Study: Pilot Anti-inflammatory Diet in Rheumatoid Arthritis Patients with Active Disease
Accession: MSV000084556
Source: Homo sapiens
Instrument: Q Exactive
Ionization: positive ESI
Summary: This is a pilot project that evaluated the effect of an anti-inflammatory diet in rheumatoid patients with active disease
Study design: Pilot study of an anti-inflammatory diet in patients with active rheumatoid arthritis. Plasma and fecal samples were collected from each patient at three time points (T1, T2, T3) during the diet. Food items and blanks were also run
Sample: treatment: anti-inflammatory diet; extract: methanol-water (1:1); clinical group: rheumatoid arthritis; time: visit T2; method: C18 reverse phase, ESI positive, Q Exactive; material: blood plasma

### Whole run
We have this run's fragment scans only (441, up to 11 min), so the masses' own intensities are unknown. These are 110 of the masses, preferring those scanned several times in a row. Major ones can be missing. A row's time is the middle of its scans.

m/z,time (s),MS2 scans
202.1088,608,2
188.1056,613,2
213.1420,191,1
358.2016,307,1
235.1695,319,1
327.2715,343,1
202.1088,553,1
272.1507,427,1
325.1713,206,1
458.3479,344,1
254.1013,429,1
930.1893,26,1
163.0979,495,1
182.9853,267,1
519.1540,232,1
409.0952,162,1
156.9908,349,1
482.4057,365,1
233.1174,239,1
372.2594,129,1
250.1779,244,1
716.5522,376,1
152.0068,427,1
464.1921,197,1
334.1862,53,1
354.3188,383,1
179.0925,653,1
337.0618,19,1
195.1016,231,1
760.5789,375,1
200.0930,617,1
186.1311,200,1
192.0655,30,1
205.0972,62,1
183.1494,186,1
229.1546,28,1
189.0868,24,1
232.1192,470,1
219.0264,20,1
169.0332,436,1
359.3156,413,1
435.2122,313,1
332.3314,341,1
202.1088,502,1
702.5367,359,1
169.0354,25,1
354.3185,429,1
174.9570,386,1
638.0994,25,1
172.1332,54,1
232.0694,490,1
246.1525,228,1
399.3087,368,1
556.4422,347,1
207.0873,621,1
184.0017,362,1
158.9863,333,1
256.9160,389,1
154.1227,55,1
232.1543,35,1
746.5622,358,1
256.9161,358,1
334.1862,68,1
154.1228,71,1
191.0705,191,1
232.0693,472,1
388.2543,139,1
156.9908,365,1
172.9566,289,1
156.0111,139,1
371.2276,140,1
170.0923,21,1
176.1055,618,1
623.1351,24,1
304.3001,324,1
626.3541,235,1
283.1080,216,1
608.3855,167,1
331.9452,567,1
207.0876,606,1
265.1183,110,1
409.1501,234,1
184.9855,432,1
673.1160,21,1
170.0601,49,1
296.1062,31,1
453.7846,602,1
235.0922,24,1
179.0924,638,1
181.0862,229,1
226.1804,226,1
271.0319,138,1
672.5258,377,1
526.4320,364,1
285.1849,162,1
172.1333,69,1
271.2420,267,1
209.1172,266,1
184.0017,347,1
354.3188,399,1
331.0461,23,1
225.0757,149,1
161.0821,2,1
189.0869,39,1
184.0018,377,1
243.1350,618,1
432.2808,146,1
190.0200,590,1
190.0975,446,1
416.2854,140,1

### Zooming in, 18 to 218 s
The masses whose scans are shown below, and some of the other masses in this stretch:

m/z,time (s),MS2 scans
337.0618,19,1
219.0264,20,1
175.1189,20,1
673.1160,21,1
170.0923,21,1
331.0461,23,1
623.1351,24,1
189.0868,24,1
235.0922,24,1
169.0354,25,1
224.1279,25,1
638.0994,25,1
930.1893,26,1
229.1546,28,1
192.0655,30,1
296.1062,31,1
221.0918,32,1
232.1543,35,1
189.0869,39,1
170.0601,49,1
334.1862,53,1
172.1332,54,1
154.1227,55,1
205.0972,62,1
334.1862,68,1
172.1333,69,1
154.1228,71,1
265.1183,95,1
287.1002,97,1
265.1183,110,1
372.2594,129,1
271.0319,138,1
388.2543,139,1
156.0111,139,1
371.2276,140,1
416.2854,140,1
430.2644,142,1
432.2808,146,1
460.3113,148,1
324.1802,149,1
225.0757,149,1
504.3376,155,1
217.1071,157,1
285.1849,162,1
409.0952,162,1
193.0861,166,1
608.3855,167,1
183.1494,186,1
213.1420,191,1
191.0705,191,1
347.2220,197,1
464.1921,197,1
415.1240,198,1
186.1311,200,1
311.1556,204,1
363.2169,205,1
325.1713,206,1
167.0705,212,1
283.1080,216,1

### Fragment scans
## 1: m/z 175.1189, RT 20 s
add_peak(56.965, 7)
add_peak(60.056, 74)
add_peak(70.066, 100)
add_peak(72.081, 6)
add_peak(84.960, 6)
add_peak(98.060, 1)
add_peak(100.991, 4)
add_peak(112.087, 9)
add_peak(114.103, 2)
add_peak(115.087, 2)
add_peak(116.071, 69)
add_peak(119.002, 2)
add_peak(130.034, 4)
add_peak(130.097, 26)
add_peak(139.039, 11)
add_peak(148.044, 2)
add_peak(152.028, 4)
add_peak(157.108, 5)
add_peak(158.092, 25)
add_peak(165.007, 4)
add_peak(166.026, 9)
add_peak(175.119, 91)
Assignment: Tentatively Arginine, NC(N)=NCCCC(N)C(=O)O (C6H14N4O2, [M+H]+). Likely class: Carboxylic acids and derivatives.
Peak assignments: 175.119 = C6H15N4O2+ (precursor) | 158.092 = C6H12N3O2+ (loss of NH3) | 157.108 = C6H13N4O+ (loss of H2O) | 130.097 = C5H12N3O+ (loss of CH3NO) | 116.071 = C5H10NO2+ (loss of CH5N3) | 112.087 = C5H10N3+ (loss of CH5NO2) | 72.081 = C4H10N+ | 70.066 = C4H8N+
Chance of each structure for C6H14N4O2 [M+H]+: Arginine, NC(N)=NCCCC(N)C(=O)O, p=69% | not listed, p=31%

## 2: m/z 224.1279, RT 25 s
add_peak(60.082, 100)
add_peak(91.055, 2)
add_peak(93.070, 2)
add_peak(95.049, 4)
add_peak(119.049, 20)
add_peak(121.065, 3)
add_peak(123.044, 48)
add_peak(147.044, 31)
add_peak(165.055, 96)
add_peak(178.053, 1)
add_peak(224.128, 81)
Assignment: [M]+ of C12H18NO3, probably tyrosine betaine, C[N+](C)(C)C(Cc1ccc(O)cc1)C(=O)O. Likely class: Carboxylic acids and derivatives.
Peak assignments: 224.128 = C12H18NO3+ (precursor) | 165.055 = C9H9O3+ (loss of C3H9N) | 147.044 = C9H7O2+ | 123.044 = C7H7O2+ | 119.049 = C8H7O+ | 60.082 = C3H10N+ protonated trimethylamine
Chance of each structure for C12H18NO3 [M]+: tyrosine betaine, C[N+](C)(C)C(Cc1ccc(O)cc1)C(=O)O, p=75% | not listed, p=25%

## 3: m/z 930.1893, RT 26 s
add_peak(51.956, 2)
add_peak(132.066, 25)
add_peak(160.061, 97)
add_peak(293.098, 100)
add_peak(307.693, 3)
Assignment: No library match. Formula: undetermined. Low-mass fragments fit 160.061 C6H10NO4+, 132.066 C5H10NO3+.

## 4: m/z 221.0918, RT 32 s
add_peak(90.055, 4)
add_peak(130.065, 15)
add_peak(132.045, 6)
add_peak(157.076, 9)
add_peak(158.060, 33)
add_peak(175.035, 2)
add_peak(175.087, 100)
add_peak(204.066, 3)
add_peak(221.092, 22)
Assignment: Tentatively Oxindolylalanine, NC(CC1C(=O)Nc2ccccc21)C(=O)O (C11H12N2O3, [M+H]+). Likely class: Indoles and derivatives.
Peak assignments: 221.092 = C11H13N2O3+ (precursor) | 175.087 = C10H11N2O+ (loss of CH2O2) | 158.060 = C10H8NO+ (loss of CH5NO2) | 157.076 = C10H9N2+ (loss of CH2O2 + H2O) | 132.045 = C8H6NO+ (loss of C3H7NO2) | 130.065 = C9H8N+ (loss of C2H5NO3)
Chance of each structure for C11H12N2O3 [M+H]+: Oxindolylalanine, NC(CC1C(=O)Nc2ccccc21)C(=O)O, p=64% | O=C(O)C1CC2c3ccccc3NOC2N1, p=4% | 2-(3-amino-2-oxo-3,4-dihydro-1H-quinolin-4-yl)acetic acid, NC1C(=O)Nc2ccccc2C1CC(=O)O, p=4% | O=C(O)C1CC2(O)c3ccccc3NC2N1, p=3% | not listed, p=25%

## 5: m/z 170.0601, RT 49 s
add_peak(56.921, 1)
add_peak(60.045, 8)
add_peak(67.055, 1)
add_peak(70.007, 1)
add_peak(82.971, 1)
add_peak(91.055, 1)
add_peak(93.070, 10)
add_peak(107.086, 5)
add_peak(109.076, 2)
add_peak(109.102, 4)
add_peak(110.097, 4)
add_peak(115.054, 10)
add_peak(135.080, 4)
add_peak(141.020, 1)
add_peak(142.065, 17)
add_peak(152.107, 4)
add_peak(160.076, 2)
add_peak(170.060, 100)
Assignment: C11H8NO+; most likely C11H7NO as [M+H]+. No structure assigned.

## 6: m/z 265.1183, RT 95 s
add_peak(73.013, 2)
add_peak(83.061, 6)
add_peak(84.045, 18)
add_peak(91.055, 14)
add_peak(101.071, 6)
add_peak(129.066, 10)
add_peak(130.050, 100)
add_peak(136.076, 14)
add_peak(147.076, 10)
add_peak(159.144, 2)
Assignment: Putatively Phenylacetylglutamine (C13H16N2O4, [M+H]+): NC(=O)CCC(NC(=O)Cc1ccccc1)C(=O)O.
Peak assignments: 147.076 = C5H11N2O3+ | 136.076 = C8H10NO+ | 130.050 = C5H8NO3+ | 129.066 = C5H9N2O2+ | 101.071 = C4H9N2O+ | 91.055 = C7H7+ benzyl/tropylium | 84.045 = C4H6NO+ | 83.061 = C4H7N2+

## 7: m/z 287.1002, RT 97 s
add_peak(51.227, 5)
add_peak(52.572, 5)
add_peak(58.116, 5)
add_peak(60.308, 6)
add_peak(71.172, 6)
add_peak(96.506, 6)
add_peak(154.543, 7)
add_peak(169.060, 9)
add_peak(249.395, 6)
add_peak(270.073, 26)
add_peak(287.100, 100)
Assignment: Appears at about the same time as scan 6, and together they fit one molecule, C13H16N2O4, as [M+H]+ there and [M+Na]+ here. That would make the ion C13H16N2NaO4+.

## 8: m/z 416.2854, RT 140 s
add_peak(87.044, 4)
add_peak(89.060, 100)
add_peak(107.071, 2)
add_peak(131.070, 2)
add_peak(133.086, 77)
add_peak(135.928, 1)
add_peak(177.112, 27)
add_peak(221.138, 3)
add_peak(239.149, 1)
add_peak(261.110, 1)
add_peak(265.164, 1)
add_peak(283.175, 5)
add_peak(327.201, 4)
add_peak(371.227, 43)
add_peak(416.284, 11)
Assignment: C18H42NO9+; most likely C18H38O9 as [M+NH4]+. No structure assigned. Likely class: Organooxygen compounds.
Peak assignments: 416.284 = C18H42NO9+ (precursor) | 371.227 = C16H35O9+ (loss of C2H7N) | 327.201 = C14H31O8+ (loss of C4H11NO) | 283.175 = C12H27O7+ | 177.112 = C8H17O4+ | 133.086 = C6H13O3+ | 89.060 = C4H9O2+
Chance of each structure for C18H38O9 [M+NH4]+: 3,6,9,12,15,18,21,24-octaoxahexacosan-1-ol, CCOCCOCCOCCOCCOCCOCCOCCOCCO, p=41% | not listed, p=59%

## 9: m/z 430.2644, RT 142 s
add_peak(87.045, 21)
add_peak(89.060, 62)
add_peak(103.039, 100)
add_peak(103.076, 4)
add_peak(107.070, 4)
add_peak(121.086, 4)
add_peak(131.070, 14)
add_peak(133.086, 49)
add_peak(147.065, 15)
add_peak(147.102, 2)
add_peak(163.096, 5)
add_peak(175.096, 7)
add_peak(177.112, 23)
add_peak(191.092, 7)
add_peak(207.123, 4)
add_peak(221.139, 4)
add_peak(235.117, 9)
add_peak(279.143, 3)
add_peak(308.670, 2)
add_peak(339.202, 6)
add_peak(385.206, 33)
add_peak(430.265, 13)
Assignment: Tentatively CCOC(=O)COCCOCCOCCOCCOCCOCCOCCO (C18H36O10, [M+NH4]+). Likely class: Carboxylic acids and derivatives.
Peak assignments: 430.265 = C18H40NO10+ (precursor) | 339.202 = C15H31O8+ (loss of C3H9NO2) | 235.117 = C10H19O6+ | 221.139 = C10H21O5+ | 191.092 = C8H15O5+ | 177.112 = C8H17O4+ | 175.096 = C8H15O4+ | 163.096 = C7H15O4+ | 147.065 = C6H11O4+ | 133.086 = C6H13O3+ | 131.070 = C6H11O3+ | 121.086 = C5H13O3+ | 103.076 = C5H11O2+ | 103.039 = C4H7O3+ | 89.060 = C4H9O2+ | 87.045 = C4H7O2+
Chance of each structure for C18H36O10 [M+NH4]+: CCOC(=O)COCCOCCOCCOCCOCCOCCOCCO, p=69% | COC(=O)CCOCCOCCOCCOCCOCCOCCOCCO, p=5% | not listed, p=26%

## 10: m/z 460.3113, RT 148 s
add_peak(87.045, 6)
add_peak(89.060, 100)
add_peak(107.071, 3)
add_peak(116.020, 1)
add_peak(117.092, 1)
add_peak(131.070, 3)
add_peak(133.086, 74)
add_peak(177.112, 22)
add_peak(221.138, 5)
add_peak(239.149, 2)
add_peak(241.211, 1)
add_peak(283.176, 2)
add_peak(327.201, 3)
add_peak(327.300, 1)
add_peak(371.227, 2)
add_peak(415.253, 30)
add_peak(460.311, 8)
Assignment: Tentatively PEG-10EO, CCOCCOCCOCCOCCOCCOCCOCCOCCOCCO (C20H42O10, [M+NH4]+). Likely class: Organooxygen compounds.
Peak assignments: 460.311 = C20H46NO10+ (precursor) | 415.253 = C18H39O10+ (loss of C2H7N) | 221.138 = C10H21O5+ | 177.112 = C8H17O4+ | 133.086 = C6H13O3+ | 89.060 = C4H9O2+ | 87.045 = C4H7O2+
Chance of each structure for C20H42O10 [M+NH4]+: PEG-10EO, CCOCCOCCOCCOCCOCCOCCOCCOCCOCCO, p=55% | not listed, p=45%

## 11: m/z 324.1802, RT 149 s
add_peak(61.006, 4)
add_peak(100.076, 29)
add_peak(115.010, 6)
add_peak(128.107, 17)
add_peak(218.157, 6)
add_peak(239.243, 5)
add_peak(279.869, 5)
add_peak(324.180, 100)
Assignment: C17H26NO5+; most likely C17H25NO5 as [M+H]+. No structure assigned. This scan alone may not settle the call.
Peak assignments: 324.180 = C17H26NO5+ (precursor) | 128.107 = C7H14NO+ | 100.076 = C5H10NO+

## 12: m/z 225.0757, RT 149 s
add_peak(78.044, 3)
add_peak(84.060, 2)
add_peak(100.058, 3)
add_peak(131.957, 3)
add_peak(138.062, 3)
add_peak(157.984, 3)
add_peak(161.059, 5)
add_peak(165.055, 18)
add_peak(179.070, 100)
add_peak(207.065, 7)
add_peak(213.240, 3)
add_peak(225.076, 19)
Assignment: C11H13O5+; most likely C11H12O5 as [M+H]+. No structure assigned.
Peak assignments: 225.076 = C11H13O5+ (precursor) | 207.065 = C11H11O4+ (loss of H2O) | 179.070 = C10H11O3+ (loss of CH2O2) | 165.055 = C9H9O3+ (loss of C2H4O2) | 161.059 = C10H9O2+ (loss of CH2O2 + H2O)

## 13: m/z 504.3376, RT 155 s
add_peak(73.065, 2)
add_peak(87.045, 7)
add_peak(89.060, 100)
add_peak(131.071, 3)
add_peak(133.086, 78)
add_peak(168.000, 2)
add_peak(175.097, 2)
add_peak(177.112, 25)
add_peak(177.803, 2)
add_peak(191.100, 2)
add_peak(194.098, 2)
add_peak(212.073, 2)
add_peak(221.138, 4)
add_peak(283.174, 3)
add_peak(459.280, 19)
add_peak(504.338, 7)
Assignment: Tentatively CCOCCOCCOCCOCCOCCOCCOCCOCCOCCOCCO (C22H46O11, [M+NH4]+). Likely class: Organooxygen compounds.
Peak assignments: 504.338 = C22H50NO11+ (precursor) | 459.280 = C20H43O11+ (loss of C2H7N) | 221.138 = C10H21O5+ | 177.112 = C8H17O4+ | 133.086 = C6H13O3+ | 89.060 = C4H9O2+ | 87.045 = C4H7O2+
Chance of each structure for C22H46O11 [M+NH4]+: CCOCCOCCOCCOCCOCCOCCOCCOCCOCCOCCO, p=64% | OCCOCCOCCOCCOCCCCOCCOCCOCCOCCOCCO, p=3% | not listed, p=33%

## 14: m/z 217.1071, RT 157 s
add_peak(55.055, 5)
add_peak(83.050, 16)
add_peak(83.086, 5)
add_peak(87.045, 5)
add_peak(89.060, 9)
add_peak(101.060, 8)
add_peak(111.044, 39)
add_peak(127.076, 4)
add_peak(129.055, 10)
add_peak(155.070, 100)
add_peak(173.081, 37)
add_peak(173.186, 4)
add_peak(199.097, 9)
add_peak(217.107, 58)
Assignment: Tentatively Lactone G (AA-DEG), O=C1CCCCC(=O)OCCOCCO1 (C10H16O5, [M+H]+).
Peak assignments: 217.107 = C10H17O5+ (precursor) | 199.097 = C10H15O4+ (loss of H2O) | 173.081 = C8H13O4+ (loss of C2H4O) | 155.070 = C8H11O3+ (loss of C2H6O2) | 129.055 = C6H9O3+ (loss of C4H8O2) | 127.076 = C7H11O2+ (loss of C3H6O3) | 111.044 = C6H7O2+ | 101.060 = C5H9O2+ | 89.060 = C4H9O2+ | 87.045 = C4H7O2+ | 83.086 = C6H11+ | 83.050 = C5H7O+ | 55.055 = C4H7+
Chance of each structure for C10H16O5 [M+H]+: Lactone G (AA-DEG), O=C1CCCCC(=O)OCCOCCO1, p=62% | not listed, p=38%

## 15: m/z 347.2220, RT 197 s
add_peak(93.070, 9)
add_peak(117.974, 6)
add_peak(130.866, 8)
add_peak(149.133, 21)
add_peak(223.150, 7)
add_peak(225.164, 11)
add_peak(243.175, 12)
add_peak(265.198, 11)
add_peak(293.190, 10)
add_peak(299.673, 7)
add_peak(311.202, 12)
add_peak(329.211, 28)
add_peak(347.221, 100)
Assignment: The ion is C21H31O4+.
Peak assignments: 347.221 = C21H31O4+ (precursor) | 329.211 = C21H29O3+ (loss of H2O) | 311.202 = C21H27O2+ (loss of 2 H2O) | 293.190 = C21H25O+ (loss of 3 H2O) | 243.175 = C17H23O+ | 225.164 = C17H21+ | 149.133 = C11H17+ | 93.070 = C7H9+

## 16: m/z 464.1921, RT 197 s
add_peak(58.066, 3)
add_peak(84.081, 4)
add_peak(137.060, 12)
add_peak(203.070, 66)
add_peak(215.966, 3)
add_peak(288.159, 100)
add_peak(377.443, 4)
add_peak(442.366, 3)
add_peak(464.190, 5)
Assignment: C23H30NO9+; most likely C23H29NO9 as [M+H]+. No structure assigned. Likely class: Organooxygen compounds.
Peak assignments: 464.190 = C23H30NO9+ (precursor) | 288.159 = C17H22NO3+ | 203.070 = C12H11O3+ | 137.060 = C8H9O2+ | 84.081 = C5H10N+
Chance of each structure for C23H29NO9 [M+H]+: COc1cc(C=CC=CC(=O)N2CCCCC2)ccc1OC1OC(C(=O)O)C(O)C(O)C1O (in silico), p=21% | COc1ccc(C=CC=CC(=O)N2CCCCC2)cc1OC1OC(C(=O)O)C(O)C(O)C1O (in silico), p=3% | not listed, p=76%

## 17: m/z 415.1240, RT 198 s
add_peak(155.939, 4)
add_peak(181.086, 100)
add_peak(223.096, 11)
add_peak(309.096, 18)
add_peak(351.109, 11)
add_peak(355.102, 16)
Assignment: Best ion formula, uncertain: C18H23O11+.
Peak assignments: 355.102 = C16H19O9+ (loss of C2H4O2) | 309.096 = C15H17O7+ | 223.096 = C12H15O4+ | 181.086 = C10H13O3+

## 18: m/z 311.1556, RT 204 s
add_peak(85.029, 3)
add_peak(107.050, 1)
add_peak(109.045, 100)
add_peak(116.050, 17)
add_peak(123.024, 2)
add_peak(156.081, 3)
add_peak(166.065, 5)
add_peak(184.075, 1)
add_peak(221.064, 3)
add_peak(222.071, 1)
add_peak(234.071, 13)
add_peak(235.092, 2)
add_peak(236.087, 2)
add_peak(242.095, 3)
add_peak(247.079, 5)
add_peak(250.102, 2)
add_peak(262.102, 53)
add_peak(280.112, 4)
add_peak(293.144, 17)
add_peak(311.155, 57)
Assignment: Formula C19H19FN2O, ion [M+H]+. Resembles N-desmethyl-citalopram (c12ccc(C#N)cc1COC2(CCCNC)c1ccc(F)cc1) but not peak for peak; possibly an isomer.
Peak assignments: 311.155 = C19H20FN2O+ (precursor) | 293.144 = C19H18FN2+ (loss of H2O) | 262.102 = C18H13FN+ | 236.087 = C16H11FN+ (loss of C3H9NO) | 234.071 = C16H9FN+ | 222.071 = C15H9FN+ (loss of C4H11NO) | 166.065 = C12H8N+ | 156.081 = C11H10N+ | 109.045 = C7H6F+

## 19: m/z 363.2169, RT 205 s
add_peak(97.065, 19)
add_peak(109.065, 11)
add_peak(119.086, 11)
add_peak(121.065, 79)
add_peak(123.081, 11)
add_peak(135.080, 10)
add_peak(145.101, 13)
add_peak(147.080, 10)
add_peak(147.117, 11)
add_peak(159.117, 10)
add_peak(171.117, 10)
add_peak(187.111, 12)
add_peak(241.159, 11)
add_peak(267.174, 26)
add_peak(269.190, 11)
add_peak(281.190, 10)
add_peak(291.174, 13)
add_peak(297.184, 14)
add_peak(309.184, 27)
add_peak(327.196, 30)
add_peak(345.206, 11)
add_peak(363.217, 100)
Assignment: Level 2: Hydrocortisone | C21H30O5 | [M+H]+ | CC12CCC(=O)C=C1CCC1C2C(O)CC2(C)C1CCC2(O)C(=O)CO.
Peak assignments: 363.217 = C21H31O5+ (precursor) | 345.206 = C21H29O4+ (loss of H2O) | 327.196 = C21H27O3+ (loss of 2 H2O) | 297.184 = C20H25O2+ | 291.174 = C21H23O+ | 281.190 = C20H25O+ | 269.190 = C19H25O+ (loss of C2H6O4) | 267.174 = C19H23O+ | 241.159 = C17H21O+ | 187.111 = C13H15O+ | 171.117 = C13H15+ | 159.117 = C12H15+ | 147.117 = C11H15+ | 147.080 = C10H11O+ | 145.101 = C11H13+ | 135.080 = C9H11O+ | 123.081 = C8H11O+ | 121.065 = C8H9O+ | 119.086 = C9H11+ | 109.065 = C7H9O+ | 97.065 = C6H9O+

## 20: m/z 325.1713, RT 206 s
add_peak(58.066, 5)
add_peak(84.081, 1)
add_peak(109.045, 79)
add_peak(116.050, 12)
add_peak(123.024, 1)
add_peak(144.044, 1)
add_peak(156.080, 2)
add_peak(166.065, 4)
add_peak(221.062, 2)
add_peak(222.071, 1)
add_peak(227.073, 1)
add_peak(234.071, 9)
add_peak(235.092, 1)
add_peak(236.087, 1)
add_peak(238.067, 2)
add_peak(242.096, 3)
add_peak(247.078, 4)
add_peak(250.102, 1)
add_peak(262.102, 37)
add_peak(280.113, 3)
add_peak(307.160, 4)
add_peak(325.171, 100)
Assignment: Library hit: Citalopram; C20H21FN2O; [M+H]+; Fc1ccc(C2(CCCN(C)C)OCc3cc(C#N)ccc32)cc1. Class: Benzenoids / Benzene and substituted derivatives.
Peak assignments: 325.171 = C20H22FN2O+ (precursor) | 307.160 = C20H20FN2+ (loss of H2O) | 280.113 = C18H15FNO+ (loss of C2H7N) | 262.102 = C18H13FN+ | 250.102 = C17H13FN+ (loss of C3H9NO) | 238.067 = C15H9FNO+ (loss of C5H13N) | 236.087 = C16H11FN+ (loss of C4H11NO) | 235.092 = C17H12F+ (loss of C3H10N2O) | 166.065 = C12H8N+ | 156.080 = C11H10N+ | 144.044 = C9H6NO+ | 123.024 = C7H4FO+ | 116.050 = C8H6N+ | 109.045 = C7H6F+ fluorobenzyl | 84.081 = C5H10N+ | 58.066 = C3H8N+ dimethyliminium

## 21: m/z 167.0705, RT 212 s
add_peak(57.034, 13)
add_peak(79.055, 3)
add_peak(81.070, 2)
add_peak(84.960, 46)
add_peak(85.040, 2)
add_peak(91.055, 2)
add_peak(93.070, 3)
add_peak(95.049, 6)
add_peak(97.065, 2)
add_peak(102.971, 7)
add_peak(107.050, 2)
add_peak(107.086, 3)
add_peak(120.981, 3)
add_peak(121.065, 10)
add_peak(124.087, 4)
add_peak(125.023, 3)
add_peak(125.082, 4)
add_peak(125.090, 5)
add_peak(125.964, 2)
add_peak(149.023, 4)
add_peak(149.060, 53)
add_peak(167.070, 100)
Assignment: C9H11O3+; most likely C9H10O3 as [M+H]+. No structure assigned.
Peak assignments: 167.070 = C9H11O3+ (precursor) | 149.060 = C9H9O2+ (loss of H2O) | 125.023 = C6H5O3+ (loss of C3H6) | 121.065 = C8H9O+ (loss of CH2O2) | 107.050 = C7H7O+ (loss of C2H4O2) | 95.049 = C6H7O+ (loss of C3H4O2) | 93.070 = C7H9+ (loss of C2H2O3) | 91.055 = C7H7+ (loss of C2H4O3) | 79.055 = C6H7+ (loss of C3H4O3) | 57.034 = C3H5O+
Chance of each structure for C9H10O3 [M+H]+: 3-(4-hydroxyphenyl)propionic acid, O=C(O)CCc1ccc(O)cc1, p=7% | 1-(2,5-dihydroxyphenyl)propan-1-one, CCC(=O)c1cc(O)ccc1O, p=5% | 1-(2,4-dihydroxyphenyl)propan-1-one, CCC(=O)c1ccc(O)cc1O, p=4% | 1-(2,3-dihydroxyphenyl)propan-1-one, CCC(=O)c1cccc(O)c1O, p=3% | not listed, p=81%

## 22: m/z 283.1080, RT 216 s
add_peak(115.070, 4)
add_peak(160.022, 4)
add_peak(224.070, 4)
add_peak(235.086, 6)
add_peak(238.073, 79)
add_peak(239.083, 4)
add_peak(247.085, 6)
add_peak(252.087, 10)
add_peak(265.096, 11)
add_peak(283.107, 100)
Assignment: C16H15N2O3+; most likely C16H14N2O3 as [M+H]+. No structure assigned.
Peak assignments: 283.107 = C16H15N2O3+ (precursor) | 238.073 = C14H10N2O2+• | 235.086 = C15H11N2O+ (loss of CH4O2) | 224.070 = C14H10NO2+ (loss of C2H5NO)
Chance of each structure for C16H14N2O3 [M+H]+: 1-amino-4-(2-hydroxyethylamino)anthracene-9,10-dione, Nc1ccc(NCCO)c2c1C(=O)c1ccccc1C2=O (in silico), p=19% | not listed, p=81%

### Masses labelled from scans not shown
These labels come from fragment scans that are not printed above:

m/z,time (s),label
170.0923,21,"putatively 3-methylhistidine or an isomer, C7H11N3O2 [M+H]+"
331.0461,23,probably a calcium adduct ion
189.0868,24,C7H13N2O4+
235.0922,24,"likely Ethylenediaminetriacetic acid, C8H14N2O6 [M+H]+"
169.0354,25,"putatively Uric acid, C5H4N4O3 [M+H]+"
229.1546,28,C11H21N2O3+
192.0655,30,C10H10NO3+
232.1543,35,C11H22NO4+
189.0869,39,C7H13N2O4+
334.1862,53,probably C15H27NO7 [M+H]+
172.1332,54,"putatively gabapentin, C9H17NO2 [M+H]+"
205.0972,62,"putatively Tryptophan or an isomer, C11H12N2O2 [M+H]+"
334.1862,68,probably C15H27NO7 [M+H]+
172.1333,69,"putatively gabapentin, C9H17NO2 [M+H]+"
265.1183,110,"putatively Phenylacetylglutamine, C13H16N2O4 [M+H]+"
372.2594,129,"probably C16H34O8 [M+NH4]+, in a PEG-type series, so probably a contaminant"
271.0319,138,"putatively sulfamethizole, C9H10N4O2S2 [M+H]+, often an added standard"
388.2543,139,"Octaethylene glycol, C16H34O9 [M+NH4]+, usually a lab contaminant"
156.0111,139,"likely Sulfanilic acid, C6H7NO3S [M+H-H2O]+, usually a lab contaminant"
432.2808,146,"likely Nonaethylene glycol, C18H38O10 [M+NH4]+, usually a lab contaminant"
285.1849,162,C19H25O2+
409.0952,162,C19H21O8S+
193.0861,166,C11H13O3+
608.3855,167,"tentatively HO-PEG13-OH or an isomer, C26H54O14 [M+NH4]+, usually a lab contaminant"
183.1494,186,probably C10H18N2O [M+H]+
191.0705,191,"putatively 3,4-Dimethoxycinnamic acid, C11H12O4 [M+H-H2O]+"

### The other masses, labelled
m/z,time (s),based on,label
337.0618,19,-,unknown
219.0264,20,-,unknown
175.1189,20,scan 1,"tentatively Arginine, C6H14N4O2 [M+H]+"
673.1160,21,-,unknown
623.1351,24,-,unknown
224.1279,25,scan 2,"likely tyrosine betaine, C12H18NO3 [M]+"
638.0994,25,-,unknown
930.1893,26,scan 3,unknown
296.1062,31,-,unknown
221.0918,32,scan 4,"tentatively Oxindolylalanine, C11H12N2O3 [M+H]+"
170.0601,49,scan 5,probably C11H7NO [M+H]+
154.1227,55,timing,probably [M+H-H2O]+ of the molecule that gives 172.1332 (putatively gabapentin)
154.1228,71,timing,probably [M+H-H2O]+ of the molecule that gives 172.1333 (putatively gabapentin)
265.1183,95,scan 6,"putatively Phenylacetylglutamine, C13H16N2O4 [M+H]+"
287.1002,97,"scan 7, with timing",probably [M+Na]+ of the molecule that gives 265.1183 (putatively Phenylacetylglutamine)
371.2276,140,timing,"probably [M+H]+ of the molecule that gives 388.2543 (Octaethylene glycol), usually a lab contaminant"
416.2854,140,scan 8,"probably C18H38O9 [M+NH4]+, in a PEG-type series, so probably a contaminant"
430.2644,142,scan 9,"tentatively CCOC(=O)COCCOCCOCCOCCOCCOCCOCCO, C18H36O10 [M+NH4]+, usually a lab contaminant"
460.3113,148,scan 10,"tentatively PEG-10EO, C20H42O10 [M+NH4]+, usually a lab contaminant"
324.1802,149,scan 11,probably C17H25NO5 [M+H]+
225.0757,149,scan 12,probably C11H12O5 [M+H]+
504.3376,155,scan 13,"tentatively CCOCCOCCOCCOCCOCCOCCOCCOCCOCCOCCO, C22H46O11 [M+NH4]+, usually a lab contaminant"
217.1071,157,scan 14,"tentatively Lactone G (AA-DEG), C10H16O5 [M+H]+, usually a lab contaminant"
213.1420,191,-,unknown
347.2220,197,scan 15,C21H31O4+
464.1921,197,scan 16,probably C23H29NO9 [M+H]+
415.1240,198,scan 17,tentatively C18H23O11+
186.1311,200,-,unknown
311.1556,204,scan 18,"tentatively N-desmethyl-citalopram or an isomer, C19H19FN2O [M+H]+"
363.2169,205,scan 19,"putatively Hydrocortisone, C21H30O5 [M+H]+"
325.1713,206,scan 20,"putatively Citalopram, C20H21FN2O [M+H]+"
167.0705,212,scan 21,probably C9H10O3 [M+H]+
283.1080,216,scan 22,probably C16H14N2O3 [M+H]+

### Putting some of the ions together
- At 54 s, 2 masses probably come from one molecule, putatively gabapentin (C9H17NO2): 172.1332 [M+H]+ and 154.1227 [M+H-H2O]+.
- At 69 s, 2 masses probably come from one molecule, putatively gabapentin (C9H17NO2): 172.1333 [M+H]+ and 154.1228 [M+H-H2O]+.
- At 95 s, 2 masses probably come from one molecule, putatively Phenylacetylglutamine (C13H16N2O4): 265.1183 [M+H]+ and 287.1002 [M+Na]+.
- At 139 s, 2 masses probably come from one molecule, Octaethylene glycol (C16H34O9), usually a lab contaminant: 388.2543 [M+NH4]+ and 371.2276 [M+H]+.